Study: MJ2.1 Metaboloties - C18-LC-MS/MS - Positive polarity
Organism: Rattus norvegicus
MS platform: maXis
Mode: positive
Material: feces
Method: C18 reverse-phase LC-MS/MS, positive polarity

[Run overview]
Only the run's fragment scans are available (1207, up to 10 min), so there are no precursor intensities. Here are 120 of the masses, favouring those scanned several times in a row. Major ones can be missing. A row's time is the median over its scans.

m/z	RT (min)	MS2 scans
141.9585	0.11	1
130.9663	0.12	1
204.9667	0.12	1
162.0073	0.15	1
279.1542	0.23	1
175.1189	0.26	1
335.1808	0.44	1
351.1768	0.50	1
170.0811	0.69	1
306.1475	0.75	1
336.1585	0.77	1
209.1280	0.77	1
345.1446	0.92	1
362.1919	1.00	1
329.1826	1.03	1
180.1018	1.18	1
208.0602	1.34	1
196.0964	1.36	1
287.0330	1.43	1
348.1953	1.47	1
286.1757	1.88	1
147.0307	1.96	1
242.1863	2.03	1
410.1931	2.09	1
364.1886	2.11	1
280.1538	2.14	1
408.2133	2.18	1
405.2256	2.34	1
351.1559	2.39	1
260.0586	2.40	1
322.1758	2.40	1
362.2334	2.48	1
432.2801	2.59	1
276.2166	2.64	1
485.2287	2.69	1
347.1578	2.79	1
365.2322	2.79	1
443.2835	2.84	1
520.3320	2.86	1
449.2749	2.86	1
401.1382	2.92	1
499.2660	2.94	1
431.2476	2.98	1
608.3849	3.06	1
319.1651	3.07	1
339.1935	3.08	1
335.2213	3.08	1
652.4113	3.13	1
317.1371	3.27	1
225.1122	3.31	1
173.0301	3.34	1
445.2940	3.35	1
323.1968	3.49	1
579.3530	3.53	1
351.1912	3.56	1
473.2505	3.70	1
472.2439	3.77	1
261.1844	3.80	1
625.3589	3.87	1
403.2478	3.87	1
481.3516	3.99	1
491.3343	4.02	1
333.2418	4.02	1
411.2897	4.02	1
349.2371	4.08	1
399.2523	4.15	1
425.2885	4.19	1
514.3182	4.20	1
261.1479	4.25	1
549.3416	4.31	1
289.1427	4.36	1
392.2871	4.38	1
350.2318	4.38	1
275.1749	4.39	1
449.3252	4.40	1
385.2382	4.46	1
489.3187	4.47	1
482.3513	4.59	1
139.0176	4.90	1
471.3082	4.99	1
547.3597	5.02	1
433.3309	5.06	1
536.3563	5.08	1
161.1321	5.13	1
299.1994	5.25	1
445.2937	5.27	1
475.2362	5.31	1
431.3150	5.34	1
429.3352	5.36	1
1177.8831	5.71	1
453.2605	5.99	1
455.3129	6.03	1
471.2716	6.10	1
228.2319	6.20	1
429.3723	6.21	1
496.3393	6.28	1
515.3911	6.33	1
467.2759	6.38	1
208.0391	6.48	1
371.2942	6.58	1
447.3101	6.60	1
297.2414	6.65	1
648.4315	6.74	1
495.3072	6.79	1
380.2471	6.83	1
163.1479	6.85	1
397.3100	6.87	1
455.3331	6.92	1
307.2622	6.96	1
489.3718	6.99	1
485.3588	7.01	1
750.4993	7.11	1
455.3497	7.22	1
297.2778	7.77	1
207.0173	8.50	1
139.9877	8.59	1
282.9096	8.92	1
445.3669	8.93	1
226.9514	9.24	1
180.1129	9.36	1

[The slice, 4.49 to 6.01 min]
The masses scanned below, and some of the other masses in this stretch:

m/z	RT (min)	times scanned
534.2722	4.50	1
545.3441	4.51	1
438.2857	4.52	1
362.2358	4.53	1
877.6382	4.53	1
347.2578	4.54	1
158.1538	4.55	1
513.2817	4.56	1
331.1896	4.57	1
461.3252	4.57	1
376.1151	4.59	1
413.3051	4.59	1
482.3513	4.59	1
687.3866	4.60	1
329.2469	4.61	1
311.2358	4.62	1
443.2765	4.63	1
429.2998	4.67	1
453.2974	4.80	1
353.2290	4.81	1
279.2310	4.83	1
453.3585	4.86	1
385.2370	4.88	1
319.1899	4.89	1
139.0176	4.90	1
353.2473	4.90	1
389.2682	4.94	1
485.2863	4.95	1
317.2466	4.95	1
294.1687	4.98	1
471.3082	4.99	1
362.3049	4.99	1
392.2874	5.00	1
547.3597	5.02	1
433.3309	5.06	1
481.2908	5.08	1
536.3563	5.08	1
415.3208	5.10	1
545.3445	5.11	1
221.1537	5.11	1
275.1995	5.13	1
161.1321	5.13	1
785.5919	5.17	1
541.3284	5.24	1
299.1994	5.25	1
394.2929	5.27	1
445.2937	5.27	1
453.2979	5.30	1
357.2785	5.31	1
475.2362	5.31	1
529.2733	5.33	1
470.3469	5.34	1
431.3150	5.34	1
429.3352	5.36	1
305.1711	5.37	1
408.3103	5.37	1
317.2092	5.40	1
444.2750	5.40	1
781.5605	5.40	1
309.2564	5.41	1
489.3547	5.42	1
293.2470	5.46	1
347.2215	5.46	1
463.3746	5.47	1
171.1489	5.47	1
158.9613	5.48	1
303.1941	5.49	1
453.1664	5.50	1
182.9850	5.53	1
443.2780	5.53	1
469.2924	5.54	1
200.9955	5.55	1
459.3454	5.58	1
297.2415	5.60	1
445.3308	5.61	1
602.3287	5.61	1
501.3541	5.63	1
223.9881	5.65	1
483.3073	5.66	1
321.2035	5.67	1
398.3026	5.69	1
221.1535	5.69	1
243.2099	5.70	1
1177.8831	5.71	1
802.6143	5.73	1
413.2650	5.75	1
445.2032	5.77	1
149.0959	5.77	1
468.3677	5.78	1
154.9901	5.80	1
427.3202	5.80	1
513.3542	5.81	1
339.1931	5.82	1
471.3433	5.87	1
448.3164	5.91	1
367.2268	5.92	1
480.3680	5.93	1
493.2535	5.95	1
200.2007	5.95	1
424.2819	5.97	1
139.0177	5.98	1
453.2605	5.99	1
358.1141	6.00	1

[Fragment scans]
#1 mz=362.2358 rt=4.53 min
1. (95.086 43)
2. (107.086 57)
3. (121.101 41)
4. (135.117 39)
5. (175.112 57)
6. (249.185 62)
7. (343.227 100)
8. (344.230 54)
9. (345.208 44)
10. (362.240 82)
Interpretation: Small ions: 135.117 C10H15+, 121.101 C9H13+, 107.086 C8H11+, 95.086 C7H11+.

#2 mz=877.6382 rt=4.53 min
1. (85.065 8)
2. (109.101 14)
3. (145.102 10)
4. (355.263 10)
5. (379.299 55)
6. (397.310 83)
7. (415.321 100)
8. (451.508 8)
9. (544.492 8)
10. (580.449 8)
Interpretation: Small ions: 145.102 C11H13+, 109.101 C8H13+, 85.065 C5H9O+.

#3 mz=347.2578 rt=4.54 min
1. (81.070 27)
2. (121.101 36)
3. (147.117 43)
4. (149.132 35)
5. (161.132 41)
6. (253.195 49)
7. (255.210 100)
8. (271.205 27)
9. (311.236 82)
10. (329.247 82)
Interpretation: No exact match. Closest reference: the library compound, CC(C=CC(=O)O)C1CCC2C3CCC4CC(O)CCC4(C)C3CC(O)C12C ([M+H-H2O]+ 373.2737), shifted by -26.0157 (-C2H2). Ion formula C22H35O3+. The link is tentative.
Annotated peaks: 81.070 C6H9+ | 121.101 C9H13+ | 147.117 C11H15+ | 149.132 C11H17+ | 161.132 C12H17+ | 253.195 C19H25+ | 255.210 C19H27+ loss of C3H8O3 | 311.236 C22H31O+ loss of 2 H2O | 329.247 C22H33O2+ loss of H2O

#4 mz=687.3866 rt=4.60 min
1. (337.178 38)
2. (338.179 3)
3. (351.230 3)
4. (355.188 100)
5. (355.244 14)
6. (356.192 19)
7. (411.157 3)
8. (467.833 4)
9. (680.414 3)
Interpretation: The ion is C40H56NaO8+.
Annotated peaks: 337.178 C20H26NaO3+ | 355.188 C20H28NaO4+ | 355.244 C18H36NaO5+

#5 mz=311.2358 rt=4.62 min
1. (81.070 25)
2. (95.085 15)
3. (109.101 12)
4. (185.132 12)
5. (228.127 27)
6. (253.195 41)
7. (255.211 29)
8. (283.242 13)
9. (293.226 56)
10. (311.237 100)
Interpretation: The ion is C22H31O+.
Annotated peaks: 81.070 C6H9+ | 95.085 C7H11+ | 109.101 C8H13+ | 185.132 C14H17+ | 253.195 C19H25+ loss of C3H6O | 255.211 C19H27+ loss of C3H4O | 283.242 C21H31+ loss of CO | 293.226 C22H29+ loss of H2O | 311.237 precursor

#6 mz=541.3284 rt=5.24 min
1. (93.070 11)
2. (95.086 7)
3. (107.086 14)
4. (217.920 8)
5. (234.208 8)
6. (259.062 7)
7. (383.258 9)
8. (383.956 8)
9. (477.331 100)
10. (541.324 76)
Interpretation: Small ions: 107.086 C8H11+, 95.086 C7H11+, 93.070 C7H9+.

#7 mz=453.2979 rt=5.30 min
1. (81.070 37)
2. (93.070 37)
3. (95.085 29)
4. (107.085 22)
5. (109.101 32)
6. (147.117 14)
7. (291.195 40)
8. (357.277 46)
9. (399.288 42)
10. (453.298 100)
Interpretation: Tentative composition C27H42NaO4+. This ion alone may not settle the call.
Annotated peaks: 81.070 C6H9+ | 93.070 C7H9+ | 95.085 C7H11+ | 107.085 C8H11+ | 109.101 C8H13+ | 147.117 C11H15+ | 291.195 C18H27O3+ | 357.277 C22H38NaO2+ loss of C5H4O2 | 453.298 precursor

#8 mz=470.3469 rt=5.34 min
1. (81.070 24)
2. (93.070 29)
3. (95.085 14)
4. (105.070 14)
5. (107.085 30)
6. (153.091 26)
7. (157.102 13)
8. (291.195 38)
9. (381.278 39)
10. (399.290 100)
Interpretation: Likely formula C26H44O6 ([M+NH4]+, ion C26H48NO6+).
Annotated peaks: 81.070 C6H9+ | 93.070 C7H9+ | 95.085 C7H11+ | 105.070 C8H9+ | 107.085 C8H11+ | 153.091 C9H13O2+ | 157.102 C12H13+ | 381.278 C26H37O2+ | 399.290 C26H39O3+

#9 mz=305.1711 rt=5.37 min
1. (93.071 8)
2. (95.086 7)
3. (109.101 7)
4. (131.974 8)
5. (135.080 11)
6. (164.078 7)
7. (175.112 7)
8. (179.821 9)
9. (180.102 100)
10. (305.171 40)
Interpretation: Small ions: 135.080 C9H11O+, 109.101 C8H13+, 95.086 C7H11+.

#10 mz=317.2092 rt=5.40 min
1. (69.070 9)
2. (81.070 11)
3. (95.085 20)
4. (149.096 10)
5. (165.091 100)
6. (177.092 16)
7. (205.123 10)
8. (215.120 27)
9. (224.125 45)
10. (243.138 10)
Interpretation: The ion is C20H29O3+.
Annotated peaks: 69.070 C5H9+ | 81.070 C6H9+ | 95.085 C7H11+ | 149.096 C10H13O+ | 165.091 C10H13O2+ | 177.092 C11H13O2+ | 205.123 C13H17O2+ | 243.138 C16H19O2+ loss of C4H10O

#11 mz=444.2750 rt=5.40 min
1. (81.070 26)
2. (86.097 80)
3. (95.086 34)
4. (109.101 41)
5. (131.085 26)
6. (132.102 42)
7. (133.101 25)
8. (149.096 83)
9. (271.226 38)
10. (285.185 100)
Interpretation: Formula candidates: C26H38NO5+, score 0.56. Under C26H38NO5+: assigned ions: 285.185 C19H25O2+, 271.226 C16H31O3+, 149.096 C10H13O+, 133.101 C10H13+, 132.102 C6H14NO2+, 131.085 C10H11+, 109.101 C8H13+, 95.086 C7H11+, 86.097 C5H12N+, 81.070 C6H9+.

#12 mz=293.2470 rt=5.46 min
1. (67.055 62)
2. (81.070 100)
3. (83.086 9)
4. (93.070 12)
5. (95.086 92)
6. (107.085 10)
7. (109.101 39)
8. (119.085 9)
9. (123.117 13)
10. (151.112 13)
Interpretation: Tentatively the lipid FA 18:3 methyl ester (C19H32O2, [M+H]+).
Annotated peaks: 67.055 C5H7+ | 81.070 C6H9+ | 83.086 C6H11+ | 93.070 C7H9+ | 95.086 C7H11+ | 107.085 C8H11+ | 109.101 C8H13+ | 119.085 C9H11+ | 123.117 C9H15+ | 151.112 C10H15O+

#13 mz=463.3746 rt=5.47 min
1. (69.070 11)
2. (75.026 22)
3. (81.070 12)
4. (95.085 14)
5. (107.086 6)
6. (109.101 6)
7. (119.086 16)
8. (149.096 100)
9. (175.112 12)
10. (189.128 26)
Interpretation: Small ions: 149.096 C10H13O+, 119.086 C9H11+, 109.101 C8H13+, 107.086 C8H11+, 95.085 C7H11+, 81.070 C6H9+, 69.070 C5H9+.

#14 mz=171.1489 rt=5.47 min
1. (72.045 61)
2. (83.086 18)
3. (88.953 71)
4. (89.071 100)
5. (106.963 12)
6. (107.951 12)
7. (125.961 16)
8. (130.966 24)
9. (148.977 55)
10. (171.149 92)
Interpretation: Likely formula C9H18N2O ([M+H]+, ion C9H19N2O+).

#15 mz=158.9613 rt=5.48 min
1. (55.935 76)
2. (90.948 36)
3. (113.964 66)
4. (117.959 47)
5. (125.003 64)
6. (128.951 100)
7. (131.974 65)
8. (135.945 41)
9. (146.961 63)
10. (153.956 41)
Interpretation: Reads as inorganic or metal-containing ion.

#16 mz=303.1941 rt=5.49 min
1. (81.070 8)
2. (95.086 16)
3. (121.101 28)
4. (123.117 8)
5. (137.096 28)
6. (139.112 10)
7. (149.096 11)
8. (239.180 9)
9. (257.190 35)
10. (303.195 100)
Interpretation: Likely formula C19H26O3 ([M+H]+, ion C19H27O3+). Likely class: Prenol lipids.
Annotated peaks: 81.070 C6H9+ | 95.086 C7H11+ | 121.101 C9H13+ | 123.117 C9H15+ | 137.096 C9H13O+ | 139.112 C9H15O+ | 149.096 C10H13O+ | 239.180 C18H23+ loss of CH2O2 + H2O | 257.190 C18H25O+ loss of CH2O2 | 303.195 precursor
Structure candidates for C19H26O3 [M+H]+, most likely first: CC1(C(=O)O)CCCC2(C)C3=CCC4CC3(CCC12)CC4=O 0.13 | CC12CCCC3(COC1=O)C1CCC4CC1(CCC23)CC4=O 0.10 | CC12CCCC3(OC1=O)C2CCC12CC(=O)C(CCC13C)C2 0.05 | something else 0.72

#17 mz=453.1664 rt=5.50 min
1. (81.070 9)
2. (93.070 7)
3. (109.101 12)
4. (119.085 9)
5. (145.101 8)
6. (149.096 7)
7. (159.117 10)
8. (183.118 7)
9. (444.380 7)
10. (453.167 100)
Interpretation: Tentative composition C24H30KO6+. A better scan would help confirm this.
Annotated peaks: 81.070 C6H9+ | 93.070 C7H9+ | 109.101 C8H13+ | 119.085 C9H11+ | 145.101 C11H13+ | 149.096 C10H13O+ | 159.117 C12H15+ | 453.167 precursor

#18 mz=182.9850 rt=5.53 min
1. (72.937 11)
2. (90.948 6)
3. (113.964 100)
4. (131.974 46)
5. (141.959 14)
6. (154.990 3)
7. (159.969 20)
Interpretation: Reads as inorganic or metal-containing ion.

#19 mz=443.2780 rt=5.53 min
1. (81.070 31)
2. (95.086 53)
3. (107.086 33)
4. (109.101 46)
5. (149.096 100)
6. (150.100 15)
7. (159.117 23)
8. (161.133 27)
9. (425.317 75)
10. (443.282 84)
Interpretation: Small ions: 161.133 C12H17+, 159.117 C12H15+, 149.096 C10H13O+, 109.101 C8H13+, 107.086 C8H11+, 95.086 C7H11+, 81.070 C6H9+.

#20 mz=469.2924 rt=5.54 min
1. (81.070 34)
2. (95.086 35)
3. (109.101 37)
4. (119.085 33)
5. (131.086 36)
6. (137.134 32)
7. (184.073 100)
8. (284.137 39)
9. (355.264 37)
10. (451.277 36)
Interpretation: Small ions: 131.086 C10H11+, 119.085 C9H11+, 109.101 C8H13+, 95.086 C7H11+, 81.070 C6H9+.

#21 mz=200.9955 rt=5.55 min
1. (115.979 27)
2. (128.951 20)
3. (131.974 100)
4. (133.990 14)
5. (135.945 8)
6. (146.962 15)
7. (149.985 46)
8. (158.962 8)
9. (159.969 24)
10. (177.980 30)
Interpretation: Reads as inorganic or metal-containing ion.

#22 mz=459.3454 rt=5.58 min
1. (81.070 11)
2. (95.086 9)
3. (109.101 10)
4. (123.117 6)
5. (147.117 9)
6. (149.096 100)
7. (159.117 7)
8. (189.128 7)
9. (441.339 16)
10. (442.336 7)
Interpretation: Tentative composition C29H47O4+.
Annotated peaks: 81.070 C6H9+ | 95.086 C7H11+ | 109.101 C8H13+ | 123.117 C9H15+ | 147.117 C11H15+ | 149.096 C10H13O+ | 159.117 C12H15+ | 189.128 C13H17O+

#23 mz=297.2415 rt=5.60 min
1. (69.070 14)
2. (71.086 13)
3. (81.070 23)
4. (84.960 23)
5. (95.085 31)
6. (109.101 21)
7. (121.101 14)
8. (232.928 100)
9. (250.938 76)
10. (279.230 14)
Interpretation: The ion is C18H33O3+. Much of the strong signal is not assigned to this ion.

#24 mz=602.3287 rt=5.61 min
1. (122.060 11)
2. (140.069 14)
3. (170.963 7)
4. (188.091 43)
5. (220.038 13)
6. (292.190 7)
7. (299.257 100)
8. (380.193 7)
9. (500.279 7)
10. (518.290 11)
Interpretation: Small ions: 122.060 C7H8NO+.

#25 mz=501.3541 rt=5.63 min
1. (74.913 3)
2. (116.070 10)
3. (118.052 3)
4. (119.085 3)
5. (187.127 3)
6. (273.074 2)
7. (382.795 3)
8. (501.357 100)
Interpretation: Tentative composition C29H50NaO5+. This ion alone may not settle the call.

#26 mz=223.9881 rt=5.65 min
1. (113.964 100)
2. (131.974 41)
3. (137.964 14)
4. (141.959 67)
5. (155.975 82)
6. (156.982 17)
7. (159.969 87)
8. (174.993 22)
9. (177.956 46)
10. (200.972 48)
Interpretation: Reads as inorganic or metal-containing ion.

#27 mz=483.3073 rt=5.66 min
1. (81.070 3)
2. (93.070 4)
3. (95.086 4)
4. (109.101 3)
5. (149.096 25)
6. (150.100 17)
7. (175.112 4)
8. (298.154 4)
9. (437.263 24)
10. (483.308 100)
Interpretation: The ion is C28H44NaO5+. This ion alone may not settle the call.
Annotated peaks: 81.070 C6H9+ | 93.070 C7H9+ | 95.086 C7H11+ | 109.101 C8H13+ | 149.096 C10H13O+ | 175.112 C12H15O+ | 298.154 C17H23NaO3+• | 483.308 precursor

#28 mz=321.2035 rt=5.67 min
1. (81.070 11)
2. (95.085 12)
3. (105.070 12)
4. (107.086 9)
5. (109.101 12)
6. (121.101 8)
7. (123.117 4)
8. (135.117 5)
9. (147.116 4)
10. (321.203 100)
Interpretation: Tentative composition C17H30NaO4+.
Annotated peaks: 81.070 C6H9+ | 95.085 C7H11+ | 105.070 C8H9+ | 107.086 C8H11+ | 109.101 C8H13+ | 121.101 C9H13+ | 123.117 C9H15+ | 135.117 C10H15+ | 147.116 C11H15+ | 321.203 precursor

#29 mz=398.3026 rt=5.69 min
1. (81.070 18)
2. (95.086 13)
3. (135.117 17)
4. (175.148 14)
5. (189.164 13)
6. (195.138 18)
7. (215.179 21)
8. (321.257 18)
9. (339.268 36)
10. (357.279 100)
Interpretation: Tentative composition C26H40NO2+.
Annotated peaks: 81.070 C6H9+ | 95.086 C7H11+ | 135.117 C10H15+ | 175.148 C13H19+ | 189.164 C14H21+ | 195.138 C12H19O2+ | 215.179 C16H23+ | 321.257 C24H33+ loss of C2H7NO2 | 339.268 C24H35O+ loss of C2H5NO | 357.279 C24H37O2+ loss of C2H3N
Structure candidates for C26H43NO4 [M+H-2H2O]+, most likely first: CC(=O)NC1CC2CC(O)CCC2(C)C2CCC3(C)C(C(C)CCC(=O)O)CCC3C12 0.10 | CC(=O)NC1CCC2(C)C(C1)CC(O)C1C2CCC2(C)C(C(C)CCC(=O)O)CCC12 (in silico) 0.07 | something else 0.83

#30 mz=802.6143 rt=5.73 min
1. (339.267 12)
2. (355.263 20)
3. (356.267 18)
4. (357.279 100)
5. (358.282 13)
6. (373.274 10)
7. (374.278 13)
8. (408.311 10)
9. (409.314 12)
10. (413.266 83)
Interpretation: Tentative composition C48H84NO8+. This ion alone may not settle the call.
Annotated peaks: 339.267 C24H35O+ | 355.263 C24H35O2+ | 357.279 C24H37O2+ | 373.274 C24H37O3+ | 408.311 C24H42NO4+ | 409.314 C21H45O7+

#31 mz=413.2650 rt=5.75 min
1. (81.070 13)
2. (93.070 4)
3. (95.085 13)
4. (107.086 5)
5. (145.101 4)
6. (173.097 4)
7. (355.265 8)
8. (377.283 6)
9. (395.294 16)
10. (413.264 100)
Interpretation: Tentative composition C24H38NaO4+. A better scan would help confirm this.
Annotated peaks: 81.070 C6H9+ | 93.070 C7H9+ | 95.085 C7H11+ | 107.086 C8H11+ | 145.101 C11H13+ | 173.097 C12H13O+ | 413.264 precursor
Structure candidates for C24H38O4 [M+Na]+, most likely first: 3a,7k-chenodeoxy-cholic-acid, CC(CCC(=O)O)C1CCC2C3C(=O)CC4CC(O)CCC4(C)C3CCC12C 0.23 | 3beta,6beta-Dihydroxychol-4-en-24-oic Acid, CC(CCC(=O)O)C1CCC2C3CC(O)C4=CC(O)CCC4(C)C3CCC12C 0.03 | something else 0.74

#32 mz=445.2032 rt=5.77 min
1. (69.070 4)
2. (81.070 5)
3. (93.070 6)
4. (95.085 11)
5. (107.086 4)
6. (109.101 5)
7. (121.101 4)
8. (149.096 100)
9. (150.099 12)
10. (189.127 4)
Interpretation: Small ions: 149.096 C10H13O+, 109.101 C8H13+, 95.085 C7H11+, 93.070 C7H9+, 81.070 C6H9+.

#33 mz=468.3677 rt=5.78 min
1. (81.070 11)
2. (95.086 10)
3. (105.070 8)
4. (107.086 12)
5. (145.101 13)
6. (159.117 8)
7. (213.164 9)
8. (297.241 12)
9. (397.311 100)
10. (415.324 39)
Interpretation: Likely trihydroxycholestanoic acid, CC(CCCC(C)C1CCC2C3C(O)CC4CC(O)CCC4(C)C3CC(O)C12C)C(=O)O or a close isomer (C27H46O5, [M+NH4]+).
Annotated peaks: 81.070 C6H9+ | 95.086 C7H11+ | 105.070 C8H9+ | 107.086 C8H11+ | 145.101 C11H13+ | 159.117 C12H15+ | 213.164 C16H21+ | 397.311 C27H41O2+
Structure candidates for C27H46O5 [M+NH4]+, most likely first: trihydroxycholestanoic acid, CC(CCCC(C)C1CCC2C3C(O)CC4CC(O)CCC4(C)C3CC(O)C12C)C(=O)O 0.49 | CC(CCCC(C)C1CC(O)C2C3C(O)CC4CC(O)CCC4(C)C3CCC12C)C(=O)O 0.08 | CC(CCCC(C)C1C(O)CC2C3C(O)CC4CC(O)CCC4(C)C3CCC21C)C(=O)O 0.08 | CCCC1C(O)C2C(CC(O)C3(C)C(C(C)CCC(=O)O)CCC23)C2(C)CCC(O)CC12 0.06 | CCC1C(O)C2C(CC(O)C3(C)C(C(C)CC(C)C(=O)O)CCC23)C2(C)CCC(O)CC12 0.04 | something else 0.25

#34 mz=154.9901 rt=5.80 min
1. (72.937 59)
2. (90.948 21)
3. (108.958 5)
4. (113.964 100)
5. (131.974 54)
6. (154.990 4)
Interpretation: Reads as inorganic or metal-containing ion.

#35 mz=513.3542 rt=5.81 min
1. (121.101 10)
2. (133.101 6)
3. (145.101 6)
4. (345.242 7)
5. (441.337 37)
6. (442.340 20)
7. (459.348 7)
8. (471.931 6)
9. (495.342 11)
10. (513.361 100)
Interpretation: Small ions: 145.101 C11H13+, 133.101 C10H13+, 121.101 C9H13+.

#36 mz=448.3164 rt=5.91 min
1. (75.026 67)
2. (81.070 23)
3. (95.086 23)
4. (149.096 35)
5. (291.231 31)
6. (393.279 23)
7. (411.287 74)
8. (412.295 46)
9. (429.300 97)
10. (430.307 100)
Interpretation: Formula only (level 4): C25H41N3O4, [M+H]+.
Annotated peaks: 81.070 C6H9+ | 95.086 C7H11+ | 149.096 C10H13O+ | 393.279 C25H35N3O+• | 411.287 C25H37N3O2+• | 412.295 C25H38N3O2+ loss of 2 H2O | 429.300 C25H39N3O3+• | 430.307 C25H40N3O3+ loss of H2O

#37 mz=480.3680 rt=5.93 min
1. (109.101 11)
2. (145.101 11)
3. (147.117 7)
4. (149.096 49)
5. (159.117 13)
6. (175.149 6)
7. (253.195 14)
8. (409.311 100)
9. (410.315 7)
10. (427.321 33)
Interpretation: Likely formula C28H46O5 ([M+NH4]+, ion C28H50NO5+).
Annotated peaks: 109.101 C8H13+ | 145.101 C11H13+ | 147.117 C11H15+ | 149.096 C10H13O+ | 159.117 C12H15+ | 175.149 C13H19+ | 253.195 C19H25+ | 409.311 C28H41O2+ | 427.321 C28H43O3+ loss of 2 H2O + NH3

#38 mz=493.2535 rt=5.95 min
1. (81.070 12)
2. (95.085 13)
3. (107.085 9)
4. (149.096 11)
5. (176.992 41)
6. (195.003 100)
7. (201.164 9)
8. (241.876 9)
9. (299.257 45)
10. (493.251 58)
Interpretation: Likely the lipid LPG 15:0 (C21H43O9P, [M+Na]+).
Annotated peaks: 81.070 C6H9+ | 95.085 C7H11+ | 107.085 C8H11+ | 149.096 C10H13O+ | 176.992 C3H7NaO5P+ | 195.003 C3H9NaO6P+ | 201.164 C15H21+ | 299.257 C18H35O3+ | 493.251 precursor

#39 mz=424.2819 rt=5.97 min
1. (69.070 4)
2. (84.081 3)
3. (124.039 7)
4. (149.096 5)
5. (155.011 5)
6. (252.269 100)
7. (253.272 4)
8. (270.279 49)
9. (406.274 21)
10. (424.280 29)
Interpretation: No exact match. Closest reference: LPE O-16:1 ([M+H]+ 438.2979), shifted by -14.0157 (-CH2). That gives C20H42NO6P ([M+H]+). Probably one CH2 fewer (demethylated form or lower homolog); the site is not known. The formula is firmer than the structure.
Annotated peaks: 69.070 C5H9+ | 84.081 C5H10N+ | 155.011 C3H8O5P+ | 252.269 C17H34N+ | 270.279 C17H36NO+ | 424.280 precursor

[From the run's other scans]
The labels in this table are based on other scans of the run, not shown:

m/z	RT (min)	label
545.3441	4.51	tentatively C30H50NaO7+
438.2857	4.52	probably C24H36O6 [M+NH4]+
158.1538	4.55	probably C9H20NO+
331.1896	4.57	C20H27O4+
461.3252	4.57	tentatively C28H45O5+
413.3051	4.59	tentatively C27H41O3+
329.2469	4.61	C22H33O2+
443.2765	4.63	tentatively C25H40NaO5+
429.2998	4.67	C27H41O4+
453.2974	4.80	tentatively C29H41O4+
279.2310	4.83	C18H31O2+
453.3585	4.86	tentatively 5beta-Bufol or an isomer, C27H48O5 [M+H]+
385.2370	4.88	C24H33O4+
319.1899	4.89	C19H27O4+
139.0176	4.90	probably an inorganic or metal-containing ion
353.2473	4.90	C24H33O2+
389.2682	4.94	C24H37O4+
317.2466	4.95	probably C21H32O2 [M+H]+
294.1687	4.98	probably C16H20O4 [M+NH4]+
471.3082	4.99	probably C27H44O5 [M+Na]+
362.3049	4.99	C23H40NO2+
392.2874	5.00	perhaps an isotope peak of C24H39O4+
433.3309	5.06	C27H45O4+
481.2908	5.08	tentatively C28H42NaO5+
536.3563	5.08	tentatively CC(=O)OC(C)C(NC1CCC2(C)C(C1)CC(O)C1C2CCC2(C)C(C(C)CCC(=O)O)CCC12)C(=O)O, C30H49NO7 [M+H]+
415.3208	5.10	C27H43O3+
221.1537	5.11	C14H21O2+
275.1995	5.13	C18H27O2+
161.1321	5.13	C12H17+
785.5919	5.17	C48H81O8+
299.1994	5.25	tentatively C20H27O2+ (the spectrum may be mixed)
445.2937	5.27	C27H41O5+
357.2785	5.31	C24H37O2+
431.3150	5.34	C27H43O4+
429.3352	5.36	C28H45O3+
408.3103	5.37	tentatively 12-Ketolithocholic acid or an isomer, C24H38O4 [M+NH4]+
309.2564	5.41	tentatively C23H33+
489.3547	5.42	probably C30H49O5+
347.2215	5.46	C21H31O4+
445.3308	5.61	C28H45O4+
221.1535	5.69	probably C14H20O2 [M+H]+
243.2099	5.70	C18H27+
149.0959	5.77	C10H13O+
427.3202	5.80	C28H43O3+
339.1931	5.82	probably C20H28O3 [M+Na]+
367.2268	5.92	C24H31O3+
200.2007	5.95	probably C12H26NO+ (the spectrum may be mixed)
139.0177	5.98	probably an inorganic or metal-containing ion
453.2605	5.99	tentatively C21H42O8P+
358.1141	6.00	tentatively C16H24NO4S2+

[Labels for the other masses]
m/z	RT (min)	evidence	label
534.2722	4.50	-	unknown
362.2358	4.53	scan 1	unknown
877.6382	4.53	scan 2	unknown
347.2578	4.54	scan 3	C22H35O3+
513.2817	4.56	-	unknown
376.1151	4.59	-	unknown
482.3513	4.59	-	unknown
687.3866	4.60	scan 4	C40H56NaO8+
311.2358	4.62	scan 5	C22H31O+
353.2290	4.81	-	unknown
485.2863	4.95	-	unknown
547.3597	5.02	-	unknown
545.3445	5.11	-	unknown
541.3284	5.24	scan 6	unknown
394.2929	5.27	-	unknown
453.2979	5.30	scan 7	tentatively C27H42NaO4+
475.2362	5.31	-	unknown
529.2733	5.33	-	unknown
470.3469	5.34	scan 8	probably C26H44O6 [M+NH4]+
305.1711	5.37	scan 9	unknown
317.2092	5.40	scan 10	C20H29O3+
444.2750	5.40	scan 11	unknown
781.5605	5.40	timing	probably [2M+H]+ of the molecule that gives 408.3103 (tentatively 12-Ketolithocholic acid or an isomer)
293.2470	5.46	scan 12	tentatively FA 18:3 methyl ester, C19H32O2 [M+H]+
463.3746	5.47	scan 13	unknown
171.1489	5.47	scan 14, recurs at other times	probably C9H18N2O [M+H]+ (perhaps background, or a peak's tail)
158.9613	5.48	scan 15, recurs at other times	probably an inorganic or metal-containing ion (perhaps background, or a peak's tail)
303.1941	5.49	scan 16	probably C19H26O3 [M+H]+
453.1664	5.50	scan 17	tentatively C24H30KO6+
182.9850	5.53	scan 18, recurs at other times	probably an inorganic or metal-containing ion (perhaps background, or a peak's tail)
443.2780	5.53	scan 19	unknown
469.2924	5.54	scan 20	unknown
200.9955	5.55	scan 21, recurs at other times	probably an inorganic or metal-containing ion (perhaps background, or a peak's tail)
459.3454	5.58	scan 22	tentatively C29H47O4+
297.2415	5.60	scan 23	probably C18H33O3+ (the spectrum may be mixed)
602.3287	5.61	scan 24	unknown
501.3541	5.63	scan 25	tentatively C29H50NaO5+
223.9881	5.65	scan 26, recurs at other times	probably an inorganic or metal-containing ion (perhaps background, or a peak's tail)
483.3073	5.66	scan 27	probably C28H44NaO5+
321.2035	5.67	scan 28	tentatively C17H30NaO4+
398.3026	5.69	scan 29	tentatively C26H40NO2+
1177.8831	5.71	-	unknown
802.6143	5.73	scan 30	tentatively C48H84NO8+
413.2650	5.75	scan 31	tentatively C24H38NaO4+
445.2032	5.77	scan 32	unknown
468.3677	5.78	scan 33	likely trihydroxycholestanoic acid or an isomer, C27H46O5 [M+NH4]+
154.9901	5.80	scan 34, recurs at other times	probably an inorganic or metal-containing ion (perhaps background, or a peak's tail)
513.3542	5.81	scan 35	unknown
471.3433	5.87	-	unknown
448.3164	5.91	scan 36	probably C25H41N3O4 [M+H]+
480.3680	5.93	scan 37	probably C28H46O5 [M+NH4]+
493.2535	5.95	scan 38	likely LPG 15:0, C21H43O9P [M+Na]+
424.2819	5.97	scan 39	probably C20H42NO6P [M+H]+

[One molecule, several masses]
- At 5.37 min, 2 masses probably come from one molecule, tentatively 12-Ketolithocholic acid or an isomer (C24H38O4): 408.3103 [M+NH4]+ and 781.5605 [2M+H]+.